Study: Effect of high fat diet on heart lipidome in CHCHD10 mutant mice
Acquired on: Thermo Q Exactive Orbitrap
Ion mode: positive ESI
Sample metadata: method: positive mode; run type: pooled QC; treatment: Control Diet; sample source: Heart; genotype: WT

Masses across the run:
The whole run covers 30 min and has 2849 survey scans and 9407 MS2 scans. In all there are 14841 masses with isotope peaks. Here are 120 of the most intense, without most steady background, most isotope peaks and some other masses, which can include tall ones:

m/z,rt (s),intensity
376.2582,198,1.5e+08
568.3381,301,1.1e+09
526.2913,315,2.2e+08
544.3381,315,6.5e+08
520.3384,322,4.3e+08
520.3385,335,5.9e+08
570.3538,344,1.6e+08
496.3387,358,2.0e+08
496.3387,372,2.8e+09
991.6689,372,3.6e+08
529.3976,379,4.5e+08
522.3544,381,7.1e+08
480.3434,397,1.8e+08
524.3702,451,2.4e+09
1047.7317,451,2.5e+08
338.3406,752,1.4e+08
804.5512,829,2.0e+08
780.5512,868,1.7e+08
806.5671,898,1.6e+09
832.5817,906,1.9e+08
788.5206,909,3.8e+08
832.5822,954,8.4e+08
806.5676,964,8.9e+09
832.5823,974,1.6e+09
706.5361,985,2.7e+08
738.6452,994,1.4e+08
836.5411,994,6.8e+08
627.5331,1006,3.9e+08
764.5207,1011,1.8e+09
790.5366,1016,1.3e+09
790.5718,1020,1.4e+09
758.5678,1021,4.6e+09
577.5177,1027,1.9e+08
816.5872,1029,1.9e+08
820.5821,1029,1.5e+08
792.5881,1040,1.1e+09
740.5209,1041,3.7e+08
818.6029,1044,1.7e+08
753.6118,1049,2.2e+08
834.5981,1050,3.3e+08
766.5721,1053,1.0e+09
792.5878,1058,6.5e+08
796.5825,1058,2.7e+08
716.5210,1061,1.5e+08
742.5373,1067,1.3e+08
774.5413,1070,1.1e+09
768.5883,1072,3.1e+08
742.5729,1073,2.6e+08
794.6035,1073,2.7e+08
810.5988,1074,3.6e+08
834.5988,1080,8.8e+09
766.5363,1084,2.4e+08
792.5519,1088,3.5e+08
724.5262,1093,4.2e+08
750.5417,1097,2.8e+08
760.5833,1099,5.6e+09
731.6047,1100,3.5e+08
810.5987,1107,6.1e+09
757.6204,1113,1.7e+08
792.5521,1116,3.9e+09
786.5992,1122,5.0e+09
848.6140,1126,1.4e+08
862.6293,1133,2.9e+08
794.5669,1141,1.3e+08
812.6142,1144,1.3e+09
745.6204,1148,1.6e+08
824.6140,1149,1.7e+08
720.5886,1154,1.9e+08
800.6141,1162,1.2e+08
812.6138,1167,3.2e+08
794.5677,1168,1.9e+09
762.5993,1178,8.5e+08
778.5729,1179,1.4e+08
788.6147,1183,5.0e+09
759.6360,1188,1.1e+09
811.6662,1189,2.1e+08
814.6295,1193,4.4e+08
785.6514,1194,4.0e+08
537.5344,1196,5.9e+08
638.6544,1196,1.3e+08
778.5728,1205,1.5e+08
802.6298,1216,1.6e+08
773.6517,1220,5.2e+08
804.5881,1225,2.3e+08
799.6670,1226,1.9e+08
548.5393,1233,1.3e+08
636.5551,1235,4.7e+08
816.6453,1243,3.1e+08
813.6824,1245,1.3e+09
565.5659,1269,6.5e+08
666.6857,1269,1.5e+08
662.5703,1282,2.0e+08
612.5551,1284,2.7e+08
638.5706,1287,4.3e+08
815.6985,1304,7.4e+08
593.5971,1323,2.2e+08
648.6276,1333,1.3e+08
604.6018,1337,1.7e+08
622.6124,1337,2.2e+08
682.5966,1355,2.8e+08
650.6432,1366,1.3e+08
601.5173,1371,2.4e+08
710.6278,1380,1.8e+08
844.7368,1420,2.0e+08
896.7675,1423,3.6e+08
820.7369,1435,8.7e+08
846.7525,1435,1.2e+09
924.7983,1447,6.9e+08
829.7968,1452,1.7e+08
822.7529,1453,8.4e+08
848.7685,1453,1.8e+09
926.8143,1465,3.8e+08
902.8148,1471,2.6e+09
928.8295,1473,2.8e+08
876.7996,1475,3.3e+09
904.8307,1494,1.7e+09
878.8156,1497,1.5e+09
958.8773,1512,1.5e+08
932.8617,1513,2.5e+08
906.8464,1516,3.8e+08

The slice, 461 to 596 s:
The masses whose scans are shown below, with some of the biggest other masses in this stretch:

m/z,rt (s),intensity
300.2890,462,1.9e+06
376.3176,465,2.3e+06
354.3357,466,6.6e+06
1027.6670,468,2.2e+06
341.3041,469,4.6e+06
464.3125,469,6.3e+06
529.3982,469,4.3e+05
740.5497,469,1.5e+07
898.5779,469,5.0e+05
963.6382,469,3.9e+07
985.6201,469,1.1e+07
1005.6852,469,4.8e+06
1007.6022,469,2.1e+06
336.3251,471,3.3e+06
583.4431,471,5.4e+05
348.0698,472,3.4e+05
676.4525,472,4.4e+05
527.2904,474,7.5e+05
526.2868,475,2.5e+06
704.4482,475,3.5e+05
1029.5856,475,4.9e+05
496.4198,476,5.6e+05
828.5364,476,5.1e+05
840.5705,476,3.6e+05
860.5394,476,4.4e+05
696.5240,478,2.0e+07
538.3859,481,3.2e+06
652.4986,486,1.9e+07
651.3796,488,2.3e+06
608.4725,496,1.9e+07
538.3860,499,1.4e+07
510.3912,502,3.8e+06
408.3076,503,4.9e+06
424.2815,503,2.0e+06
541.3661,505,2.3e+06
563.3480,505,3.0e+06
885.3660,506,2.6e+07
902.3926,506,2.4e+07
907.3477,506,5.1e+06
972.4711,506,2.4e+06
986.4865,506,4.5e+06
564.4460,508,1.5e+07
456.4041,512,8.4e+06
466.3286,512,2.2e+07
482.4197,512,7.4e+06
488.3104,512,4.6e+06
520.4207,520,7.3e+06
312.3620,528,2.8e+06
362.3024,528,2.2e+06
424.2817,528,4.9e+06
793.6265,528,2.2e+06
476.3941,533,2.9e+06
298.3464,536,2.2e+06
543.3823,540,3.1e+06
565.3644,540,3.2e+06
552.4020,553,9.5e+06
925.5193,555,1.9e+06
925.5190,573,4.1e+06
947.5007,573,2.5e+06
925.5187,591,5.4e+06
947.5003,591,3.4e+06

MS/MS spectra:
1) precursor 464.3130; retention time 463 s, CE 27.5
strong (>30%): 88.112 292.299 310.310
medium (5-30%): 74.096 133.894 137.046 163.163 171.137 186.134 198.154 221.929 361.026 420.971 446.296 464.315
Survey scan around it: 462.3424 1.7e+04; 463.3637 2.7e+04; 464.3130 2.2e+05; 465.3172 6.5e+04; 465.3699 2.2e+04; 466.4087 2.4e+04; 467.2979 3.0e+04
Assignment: Probably LPE O-18:2, C23H46NO6P, as [M+H]+. Estimated probability 0.86.
Annotated peaks:
- 464.315 C23H47NO6P+ (precursor)
- 310.310 C20H40NO+
- 292.299 C20H38N+
- 171.137 C10H19O2+
- 137.046 C7H7NO2+•
- 88.112 C5H14N+
- 74.096 C4H12N+

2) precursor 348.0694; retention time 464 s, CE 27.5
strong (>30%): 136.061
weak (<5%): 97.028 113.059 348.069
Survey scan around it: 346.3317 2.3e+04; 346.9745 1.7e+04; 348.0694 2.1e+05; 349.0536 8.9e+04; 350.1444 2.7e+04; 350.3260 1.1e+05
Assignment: [M+H]+ of C10H14N5O7P; a weak lead is adenosine 5'-monophosphate, Nc1ncnc2c1ncn2C1OC(COP(=O)(O)O)C(O)C1O or something close to it. Estimated probability 0.52.
Chance of each structure:
- adenosine 5'-monophosphate, Nc1ncnc2c1ncn2C1OC(COP(=O)(O)O)C(O)C1O as [M+H]+: 48%
- 2'-Adenylic acid, Nc1ncnc2c1ncn2C1OC(CO)C(O)C1OP(=O)(O)O as [M+H]+: 6%
- Alpha-adenosine monophosphate, Nc1ncnc2ncn(C3OC(COP(=O)(O)O)C(O)C3O)c12 as [M+H]+: 4%
- 3'-AMP, Nc1ncnc2c1ncn2C1OC(CO)C(OP(=O)(O)O)C1O as [M+H]+: 4%
- Nc1ncnc2c1ncn2C1OC(CO)C(O[P+](O)(O)O)C1O as [M]+: 3%
- not listed: 35%
Annotated peaks:
- 348.069 C10H15N5O7P+ (precursor)
- 136.061 C5H6N5+
- 113.059 C6H9O2+
- 97.028 C5H5O2+

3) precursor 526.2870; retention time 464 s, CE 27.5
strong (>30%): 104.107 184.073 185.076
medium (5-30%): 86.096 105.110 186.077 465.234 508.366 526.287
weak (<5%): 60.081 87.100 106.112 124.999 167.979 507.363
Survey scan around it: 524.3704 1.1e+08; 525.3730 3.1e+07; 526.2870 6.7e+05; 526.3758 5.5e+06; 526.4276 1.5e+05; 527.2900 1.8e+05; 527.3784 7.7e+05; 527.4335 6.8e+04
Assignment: Low-mass fragments fit 104.107 C5H14NO+, 86.096 C5H12N+. Often a marker: 104.107 (choline); isomers are possible. The spectrum may be mixed.

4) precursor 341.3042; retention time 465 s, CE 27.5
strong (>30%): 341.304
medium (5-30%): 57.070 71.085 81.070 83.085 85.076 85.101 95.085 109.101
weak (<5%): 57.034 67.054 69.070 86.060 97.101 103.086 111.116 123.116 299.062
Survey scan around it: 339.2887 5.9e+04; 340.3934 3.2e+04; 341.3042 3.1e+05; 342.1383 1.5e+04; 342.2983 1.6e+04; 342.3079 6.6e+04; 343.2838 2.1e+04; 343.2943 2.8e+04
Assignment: Probably MG 18:0, C21H42O4, as [M+H-H2O]+. Estimated probability 0.90.
Annotated peaks:
- 341.304 C21H41O3+ (precursor)
- 123.116 C9H15+
- 111.116 C8H15+
- 109.101 C8H13+
- 97.101 C7H13+
- 95.085 C7H11+
- 85.101 C6H13+
- 83.085 C6H11+
- 81.070 C6H9+
- 71.085 C5H11+
- 69.070 C5H9+
- 67.054 C5H7+
- 57.070 C4H9+
- 57.034 C3H5O+

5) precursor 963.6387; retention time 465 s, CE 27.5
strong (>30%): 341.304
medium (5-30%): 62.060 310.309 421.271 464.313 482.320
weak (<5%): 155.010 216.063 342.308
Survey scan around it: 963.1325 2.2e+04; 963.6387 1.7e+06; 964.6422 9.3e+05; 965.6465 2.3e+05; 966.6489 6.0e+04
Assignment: Tentative composition C46H97N2O14P2+. Estimated probability 0.89. Class: Glycerophospholipids.
Annotated peaks:
- 464.313 C23H47NO6P+
- 421.271 C21H42O6P+
- 341.304 C21H41O3+
- 310.309 C20H40NO+
- 62.060 C2H8NO+

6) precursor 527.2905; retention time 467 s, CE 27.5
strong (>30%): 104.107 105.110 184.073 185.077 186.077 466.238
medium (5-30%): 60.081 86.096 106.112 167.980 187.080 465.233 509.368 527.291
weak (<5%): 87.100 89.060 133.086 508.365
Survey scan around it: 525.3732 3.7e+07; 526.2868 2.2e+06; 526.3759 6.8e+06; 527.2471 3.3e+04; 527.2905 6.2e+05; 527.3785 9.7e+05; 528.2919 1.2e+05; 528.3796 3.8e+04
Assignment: Low-mass fragments fit 104.107 C5H14NO+, 86.096 C5H12N+, 60.081 C3H10N+. Often a marker: 104.107 (choline); isomers are possible. The spectrum may be mixed.

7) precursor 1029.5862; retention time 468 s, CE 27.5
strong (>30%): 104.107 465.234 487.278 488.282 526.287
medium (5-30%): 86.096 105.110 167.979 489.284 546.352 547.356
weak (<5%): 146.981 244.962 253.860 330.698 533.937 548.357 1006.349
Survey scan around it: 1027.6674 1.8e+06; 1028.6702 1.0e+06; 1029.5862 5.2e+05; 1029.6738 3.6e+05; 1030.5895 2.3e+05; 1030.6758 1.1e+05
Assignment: Low-mass fragments fit 104.107 C5H14NO+, 86.096 C5H12N+. Often a marker: 104.107 (choline); isomers are possible.

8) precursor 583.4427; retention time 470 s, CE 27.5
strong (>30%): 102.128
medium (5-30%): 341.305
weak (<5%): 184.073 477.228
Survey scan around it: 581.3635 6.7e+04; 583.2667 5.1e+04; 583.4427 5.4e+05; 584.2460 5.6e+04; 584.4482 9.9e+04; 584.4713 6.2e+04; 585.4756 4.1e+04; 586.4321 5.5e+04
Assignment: Low-mass fragments fit 102.128 C6H16N+. Candidate ion formulas, none certain: C29H64N2O7P+ 0.36; C31H59N4O6+ 0.11.

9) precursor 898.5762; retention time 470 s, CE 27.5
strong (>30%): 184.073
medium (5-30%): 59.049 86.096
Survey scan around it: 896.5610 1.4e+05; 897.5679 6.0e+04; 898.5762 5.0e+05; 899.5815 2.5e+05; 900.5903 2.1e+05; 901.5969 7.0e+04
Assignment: Tentative composition C48H85NO12P+. Estimated probability 0.61.
Annotated peaks:
- 86.096 C5H12N+
- 59.049 C3H7O+

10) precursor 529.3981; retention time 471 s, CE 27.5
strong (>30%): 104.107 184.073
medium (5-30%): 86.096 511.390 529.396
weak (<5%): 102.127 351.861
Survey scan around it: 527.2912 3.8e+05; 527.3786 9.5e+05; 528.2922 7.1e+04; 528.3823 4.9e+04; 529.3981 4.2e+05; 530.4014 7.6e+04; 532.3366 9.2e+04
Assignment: Candidate ion formulas, none certain: C32H53N2O4+ 0.89. If C32H53N2O4+: peaks explained: 511.390 C32H51N2O3+, 104.107 C5H14NO+, 86.096 C5H12N+.

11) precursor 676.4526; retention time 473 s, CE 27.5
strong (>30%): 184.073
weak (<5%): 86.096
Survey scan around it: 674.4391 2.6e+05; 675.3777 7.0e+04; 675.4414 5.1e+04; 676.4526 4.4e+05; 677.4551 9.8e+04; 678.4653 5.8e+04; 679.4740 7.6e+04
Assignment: Likely formula C35H66NO9P ([M+H]+, ion C35H67NO9P+). Estimated probability 0.87.
Annotated peaks:
- 86.096 C5H12N+

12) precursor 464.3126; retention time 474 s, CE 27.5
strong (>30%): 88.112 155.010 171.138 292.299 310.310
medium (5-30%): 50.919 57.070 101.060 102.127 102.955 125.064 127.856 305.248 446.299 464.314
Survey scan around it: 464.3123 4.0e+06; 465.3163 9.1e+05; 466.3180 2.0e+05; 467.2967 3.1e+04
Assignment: Probably LPE O-18:2, C23H46NO6P, as [M+H]+. Estimated probability 0.84.
Annotated peaks:
- 464.314 C23H47NO6P+ (precursor)
- 310.310 C20H40NO+
- 305.248 C20H33O2+
- 292.299 C20H38N+
- 171.138 C10H19O2+
- 155.010 C3H8O5P+
- 102.127 C6H16N+
- 101.060 C5H9O2+
- 88.112 C5H14N+
- 57.070 C4H9+

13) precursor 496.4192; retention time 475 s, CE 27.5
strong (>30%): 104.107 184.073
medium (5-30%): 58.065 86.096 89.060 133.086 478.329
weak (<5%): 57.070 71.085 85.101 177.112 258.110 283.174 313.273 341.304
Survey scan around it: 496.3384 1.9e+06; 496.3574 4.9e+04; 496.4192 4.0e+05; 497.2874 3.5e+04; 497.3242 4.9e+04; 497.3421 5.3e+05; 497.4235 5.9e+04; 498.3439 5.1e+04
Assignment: Low-mass fragments fit 133.086 C6H13O3+, 104.107 C5H14NO+, 89.060 C4H9O2+, 86.096 C5H12N+, 58.065 C3H8N+. Often a marker: 104.107 (choline), 89.060 (polyethylene glycol unit); isomers are possible. The spectrum may be mixed.

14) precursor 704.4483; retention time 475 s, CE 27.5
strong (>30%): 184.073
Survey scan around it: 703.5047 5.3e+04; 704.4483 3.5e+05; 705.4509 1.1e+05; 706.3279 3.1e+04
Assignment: Likely formula C36H66NO10P ([M+H]+, ion C36H67NO10P+). Estimated probability 0.81.

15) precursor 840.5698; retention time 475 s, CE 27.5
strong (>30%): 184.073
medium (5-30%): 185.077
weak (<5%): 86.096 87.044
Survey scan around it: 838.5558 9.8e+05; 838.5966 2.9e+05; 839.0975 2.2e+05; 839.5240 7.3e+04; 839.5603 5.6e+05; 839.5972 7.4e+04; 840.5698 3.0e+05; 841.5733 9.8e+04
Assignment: Tentative composition C46H83NO10P+. Estimated probability 0.81.
Chance of each structure for C46H83NO10P [M+H]+:
- CCCCCC=CCC1OC1CCCCCCCC(=O)OC(COC(=O)CCCCCCCCCCc1oc(CCC)c(C)c1C)COP(=O)(O)OCC[N+](C)(C)C: 4%
- CCCCCC=CCC1OC1CCCCCCCC(=O)OC(COC(=O)CCCCCCCCc1oc(CCCCC)c(C)c1C)COP(=O)(O)OCC[N+](C)(C)C: 4%
- CCCCCC=CCC1OC1CCCCCCCC(=O)OCC(COP(=O)(O)OCC[N+](C)(C)C)OC(=O)CCCCCCCCCCc1oc(CCC)c(C)c1C: 4%
- CCCCCC1OC1CC=CCCCCCCCC(=O)OCC(COP(=O)(O)OCC[N+](C)(C)C)OC(=O)CCCCCCCCCCc1oc(CCC)c(C)c1C: 3%
- not listed: 85%
Annotated peaks:
- 87.044 C4H7O2+

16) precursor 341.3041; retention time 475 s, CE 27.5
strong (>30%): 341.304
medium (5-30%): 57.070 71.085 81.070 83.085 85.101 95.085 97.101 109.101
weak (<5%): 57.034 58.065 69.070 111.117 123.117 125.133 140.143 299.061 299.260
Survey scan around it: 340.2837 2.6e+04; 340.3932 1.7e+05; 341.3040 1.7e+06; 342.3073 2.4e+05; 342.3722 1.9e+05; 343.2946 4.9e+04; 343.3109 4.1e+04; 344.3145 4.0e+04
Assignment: Probably MG 18:0, C21H42O4, as [M+H-H2O]+. Estimated probability 0.90.
Annotated peaks:
- 341.304 C21H41O3+ (precursor)
- 125.133 C9H17+
- 123.117 C9H15+
- 111.117 C8H15+
- 109.101 C8H13+
- 97.101 C7H13+
- 95.085 C7H11+
- 85.101 C6H13+
- 83.085 C6H11+
- 81.070 C6H9+
- 71.085 C5H11+
- 69.070 C5H9+
- 57.070 C4H9+
- 57.034 C3H5O+

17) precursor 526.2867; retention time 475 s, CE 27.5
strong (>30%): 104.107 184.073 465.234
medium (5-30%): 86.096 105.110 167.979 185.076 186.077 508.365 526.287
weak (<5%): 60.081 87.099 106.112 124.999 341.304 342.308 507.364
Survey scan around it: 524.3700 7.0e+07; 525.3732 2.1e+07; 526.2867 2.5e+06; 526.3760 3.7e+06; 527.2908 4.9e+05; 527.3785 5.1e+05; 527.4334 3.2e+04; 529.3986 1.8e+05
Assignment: Low-mass fragments fit 104.107 C5H14NO+, 86.096 C5H12N+. Often a marker: 104.107 (choline); isomers are possible. The spectrum may be mixed.

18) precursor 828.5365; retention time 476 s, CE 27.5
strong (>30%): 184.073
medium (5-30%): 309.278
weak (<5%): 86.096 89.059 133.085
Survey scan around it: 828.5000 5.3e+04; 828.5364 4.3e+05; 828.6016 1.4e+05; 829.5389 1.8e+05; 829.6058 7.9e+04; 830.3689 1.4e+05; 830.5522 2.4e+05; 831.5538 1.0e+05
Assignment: Tentative composition C44H79NO11P+. Estimated probability 0.82.
Annotated peaks:
- 309.278 C20H37O2+
- 86.096 C5H12N+

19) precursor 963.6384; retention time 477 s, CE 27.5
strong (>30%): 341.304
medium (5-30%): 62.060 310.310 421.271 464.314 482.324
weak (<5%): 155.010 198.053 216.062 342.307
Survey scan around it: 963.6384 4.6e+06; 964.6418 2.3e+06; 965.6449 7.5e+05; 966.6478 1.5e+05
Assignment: Tentative composition C46H97N2O14P2+. Estimated probability 0.89. Class: Glycerophospholipids.
Annotated peaks:
- 421.271 C21H42O6P+
- 341.304 C21H41O3+
- 310.310 C20H40NO+
- 216.062 C5H15NO6P+
- 155.010 C3H8O5P+
- 62.060 C2H8NO+

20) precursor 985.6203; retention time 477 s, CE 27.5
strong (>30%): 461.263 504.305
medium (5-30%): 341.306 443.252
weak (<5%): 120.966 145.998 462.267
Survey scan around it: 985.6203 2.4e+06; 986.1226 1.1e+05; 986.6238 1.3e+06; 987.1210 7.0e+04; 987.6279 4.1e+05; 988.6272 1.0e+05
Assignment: Elutes with scan 5, and together they fit one molecule, C46H96N2O14P2, as [M+H]+ there and [M+Na]+ here. The ion is then C46H96N2NaO14P2+.
Annotated peaks:
- 504.305 C23H48NNaO7P+

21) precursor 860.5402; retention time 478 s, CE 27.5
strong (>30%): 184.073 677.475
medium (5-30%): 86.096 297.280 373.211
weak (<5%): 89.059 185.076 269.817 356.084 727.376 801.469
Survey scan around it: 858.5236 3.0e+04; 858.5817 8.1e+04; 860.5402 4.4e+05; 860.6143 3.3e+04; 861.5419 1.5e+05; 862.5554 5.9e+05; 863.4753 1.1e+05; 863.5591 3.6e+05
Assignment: Ion formula C46H80NNaO10P+; adduct and structure open. Another ion of the same compound would help confirm this. Estimated probability 0.96.
Annotated peaks:
- 801.469 C43H71NaO10P+
- 373.211 C17H35NaO5P+
- 86.096 C5H12N+

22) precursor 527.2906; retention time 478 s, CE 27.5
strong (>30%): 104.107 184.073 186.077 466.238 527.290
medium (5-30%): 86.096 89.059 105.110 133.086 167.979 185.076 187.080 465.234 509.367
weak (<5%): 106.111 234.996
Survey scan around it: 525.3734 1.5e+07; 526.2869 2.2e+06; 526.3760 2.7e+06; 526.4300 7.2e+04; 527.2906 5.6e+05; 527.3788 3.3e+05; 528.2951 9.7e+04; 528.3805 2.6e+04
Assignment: Low-mass fragments fit 133.086 C6H13O3+, 104.107 C5H14NO+, 89.059 C4H9O2+, 86.096 C5H12N+. Often a marker: 104.107 (choline); isomers are possible.

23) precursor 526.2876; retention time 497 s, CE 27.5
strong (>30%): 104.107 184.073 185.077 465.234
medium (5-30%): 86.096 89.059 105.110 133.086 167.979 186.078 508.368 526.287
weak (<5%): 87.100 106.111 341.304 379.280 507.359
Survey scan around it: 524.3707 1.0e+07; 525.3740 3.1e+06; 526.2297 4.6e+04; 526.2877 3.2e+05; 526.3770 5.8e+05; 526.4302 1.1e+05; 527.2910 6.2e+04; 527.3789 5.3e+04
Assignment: Low-mass fragments fit 133.086 C6H13O3+, 104.107 C5H14NO+, 89.059 C4H9O2+, 86.096 C5H12N+. Often a marker: 104.107 (choline); isomers are possible. The spectrum may be mixed.

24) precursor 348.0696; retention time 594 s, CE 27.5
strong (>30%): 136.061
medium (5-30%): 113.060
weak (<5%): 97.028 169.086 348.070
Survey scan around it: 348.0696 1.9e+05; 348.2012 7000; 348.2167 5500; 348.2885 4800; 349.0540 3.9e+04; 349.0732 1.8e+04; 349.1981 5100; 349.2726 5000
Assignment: [M+H]+ of C10H14N5O7P; a weak lead is adenosine 5'-monophosphate, Nc1ncnc2c1ncn2C1OC(COP(=O)(O)O)C(O)C1O or something close to it. Estimated probability 0.52.
Chance of each structure for C10H14N5O7P [M+H]+:
- adenosine 5'-monophosphate, Nc1ncnc2c1ncn2C1OC(COP(=O)(O)O)C(O)C1O: 47%
- 2'-Adenylic acid, Nc1ncnc2c1ncn2C1OC(CO)C(O)C1OP(=O)(O)O: 5%
- 3'-AMP, Nc1ncnc2c1ncn2C1OC(CO)C(OP(=O)(O)O)C1O: 4%
- Alpha-adenosine monophosphate, Nc1ncnc2ncn(C3OC(COP(=O)(O)O)C(O)C3O)c12: 3%
- not listed: 41%
Annotated peaks:
- 348.070 C10H15N5O7P+ (precursor)
- 136.061 C5H6N5+
- 113.060 C6H9O2+

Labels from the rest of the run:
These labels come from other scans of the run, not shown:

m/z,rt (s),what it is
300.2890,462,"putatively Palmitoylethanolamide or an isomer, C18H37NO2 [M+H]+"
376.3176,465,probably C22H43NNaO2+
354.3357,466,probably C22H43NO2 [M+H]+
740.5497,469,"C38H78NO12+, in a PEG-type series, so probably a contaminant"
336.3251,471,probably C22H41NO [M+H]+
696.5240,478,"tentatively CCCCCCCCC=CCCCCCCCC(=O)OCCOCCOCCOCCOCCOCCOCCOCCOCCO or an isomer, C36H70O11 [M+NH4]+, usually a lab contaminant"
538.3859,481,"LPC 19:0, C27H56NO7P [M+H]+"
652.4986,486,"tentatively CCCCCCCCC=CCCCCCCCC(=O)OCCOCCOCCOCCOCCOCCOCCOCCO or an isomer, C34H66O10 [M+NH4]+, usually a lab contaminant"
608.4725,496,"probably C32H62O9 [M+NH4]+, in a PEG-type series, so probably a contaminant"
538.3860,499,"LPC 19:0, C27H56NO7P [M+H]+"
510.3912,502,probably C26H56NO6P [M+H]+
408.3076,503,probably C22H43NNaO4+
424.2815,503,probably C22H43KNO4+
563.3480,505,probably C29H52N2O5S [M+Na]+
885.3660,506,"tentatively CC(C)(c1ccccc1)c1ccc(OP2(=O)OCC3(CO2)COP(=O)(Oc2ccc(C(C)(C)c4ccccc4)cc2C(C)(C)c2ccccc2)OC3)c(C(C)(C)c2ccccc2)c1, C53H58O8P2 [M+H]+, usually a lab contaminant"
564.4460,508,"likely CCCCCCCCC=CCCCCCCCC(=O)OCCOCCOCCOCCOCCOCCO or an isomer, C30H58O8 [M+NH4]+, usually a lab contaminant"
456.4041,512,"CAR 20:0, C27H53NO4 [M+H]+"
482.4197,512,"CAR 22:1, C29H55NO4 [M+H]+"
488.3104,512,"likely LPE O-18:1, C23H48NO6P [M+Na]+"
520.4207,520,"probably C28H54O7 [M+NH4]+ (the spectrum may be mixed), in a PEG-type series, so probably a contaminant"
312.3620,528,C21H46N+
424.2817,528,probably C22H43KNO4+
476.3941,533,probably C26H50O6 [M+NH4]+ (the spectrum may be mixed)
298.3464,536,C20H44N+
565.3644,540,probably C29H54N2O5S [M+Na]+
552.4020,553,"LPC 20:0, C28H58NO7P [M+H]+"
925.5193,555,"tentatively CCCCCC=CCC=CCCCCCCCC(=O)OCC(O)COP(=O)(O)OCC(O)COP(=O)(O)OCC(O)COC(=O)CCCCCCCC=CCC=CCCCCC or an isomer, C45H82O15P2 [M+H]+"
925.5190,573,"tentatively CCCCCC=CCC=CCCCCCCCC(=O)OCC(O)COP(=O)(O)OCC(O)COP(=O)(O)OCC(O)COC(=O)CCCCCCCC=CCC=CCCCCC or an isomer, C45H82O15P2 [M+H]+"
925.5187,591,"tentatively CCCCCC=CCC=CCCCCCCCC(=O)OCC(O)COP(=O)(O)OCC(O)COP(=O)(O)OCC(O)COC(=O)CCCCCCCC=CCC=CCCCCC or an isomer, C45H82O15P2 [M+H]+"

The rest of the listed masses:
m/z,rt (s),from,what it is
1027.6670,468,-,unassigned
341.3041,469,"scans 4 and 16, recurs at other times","likely MG 18:0, C21H42O4 [M+H-H2O]+ (perhaps background, or a peak's tail)"
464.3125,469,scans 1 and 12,"likely LPE O-18:2, C23H46NO6P [M+H]+"
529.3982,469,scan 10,unassigned
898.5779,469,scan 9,tentatively C48H85NO12P+
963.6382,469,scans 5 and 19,"tentatively C46H97N2O14P2+, which with 985.6201 and 1007.6022 fits [M+H]+ of C46H96N2O14P2"
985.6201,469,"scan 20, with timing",probably [M+Na]+ of the molecule that gives 963.6382 (tentatively C46H96N2O14P2)
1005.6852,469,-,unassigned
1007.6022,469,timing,probably [M+2Na-H]+ of the molecule that gives 963.6382 (tentatively C46H96N2O14P2)
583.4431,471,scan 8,unassigned
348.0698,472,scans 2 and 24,"tentatively adenosine 5'-monophosphate or an isomer, C10H14N5O7P [M+H]+"
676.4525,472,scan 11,probably C35H66NO9P [M+H]+
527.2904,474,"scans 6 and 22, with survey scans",probably an isotope peak of 526.2868
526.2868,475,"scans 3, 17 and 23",unassigned
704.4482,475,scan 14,probably C36H66NO10P [M+H]+
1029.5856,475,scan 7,unassigned
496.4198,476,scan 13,unassigned
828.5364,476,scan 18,tentatively C44H79NO11P+
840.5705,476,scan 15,tentatively C46H83NO10P+
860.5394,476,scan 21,probably C46H80NNaO10P+
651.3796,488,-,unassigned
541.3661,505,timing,probably [M+H]+ of the molecule that gives 563.3480 (C29H52N2O5S)
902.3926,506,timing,"probably [M+NH4]+ of the molecule that gives 885.3660 (C53H58O8P2), usually a lab contaminant"
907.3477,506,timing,"probably [M+Na]+ of the molecule that gives 885.3660 (C53H58O8P2), usually a lab contaminant"
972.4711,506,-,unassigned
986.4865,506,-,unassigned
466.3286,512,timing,probably [M+H]+ of the molecule that gives 488.3104 (likely LPE O-18:1)
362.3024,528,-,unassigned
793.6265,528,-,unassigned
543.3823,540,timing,probably [M+H]+ of the molecule that gives 565.3644 (C29H54N2O5S)
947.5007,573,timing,probably [M+Na]+ of the molecule that gives 925.5190 (C45H82O15P2)
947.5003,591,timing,probably [M+Na]+ of the molecule that gives 925.5187 (C45H82O15P2)

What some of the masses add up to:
- At 469 s, 3 masses probably come from one molecule, C46H96N2O14P2: 963.6382 [M+H]+, 985.6201 [M+Na]+ and 1007.6022 [M+2Na-H]+.
- At 505 s, 2 masses probably come from one molecule, C29H52N2O5S: 563.3480 [M+Na]+ and 541.3661 [M+H]+.
- At 506 s, 3 masses probably come from one molecule, tentatively CC(C)(c1ccccc1)c1ccc(OP2(=O)OCC3(CO2)COP(=O)(Oc2ccc(C(C)(C)c4ccccc4)cc2C(C)(C)c2ccccc2)OC3)c(C(C)(C)c2ccccc2)c1 (C53H58O8P2), usually a lab contaminant: 885.3660 [M+H]+, 907.3477 [M+Na]+ and 902.3926 [M+NH4]+.
- At 512 s, 2 masses probably come from one molecule, likely LPE O-18:1 (C23H48NO6P): 488.3104 [M+Na]+ and 466.3286 [M+H]+.
- At 540 s, 2 masses probably come from one molecule, C29H54N2O5S: 565.3644 [M+Na]+ and 543.3823 [M+H]+.
- At 573 s, 2 masses probably come from one molecule, tentatively CCCCCC=CCC=CCCCCCCCC(=O)OCC(O)COP(=O)(O)OCC(O)COP(=O)(O)OCC(O)COC(=O)CCCCCCCC=CCC=CCCCCC or an isomer (C45H82O15P2): 925.5190 [M+H]+ and 947.5007 [M+Na]+.
- At 591 s, 2 masses probably come from one molecule, tentatively CCCCCC=CCC=CCCCCCCCC(=O)OCC(O)COP(=O)(O)OCC(O)COP(=O)(O)OCC(O)COC(=O)CCCCCCCC=CCC=CCCCCC or an isomer (C45H82O15P2): 925.5187 [M+H]+ and 947.5003 [M+Na]+.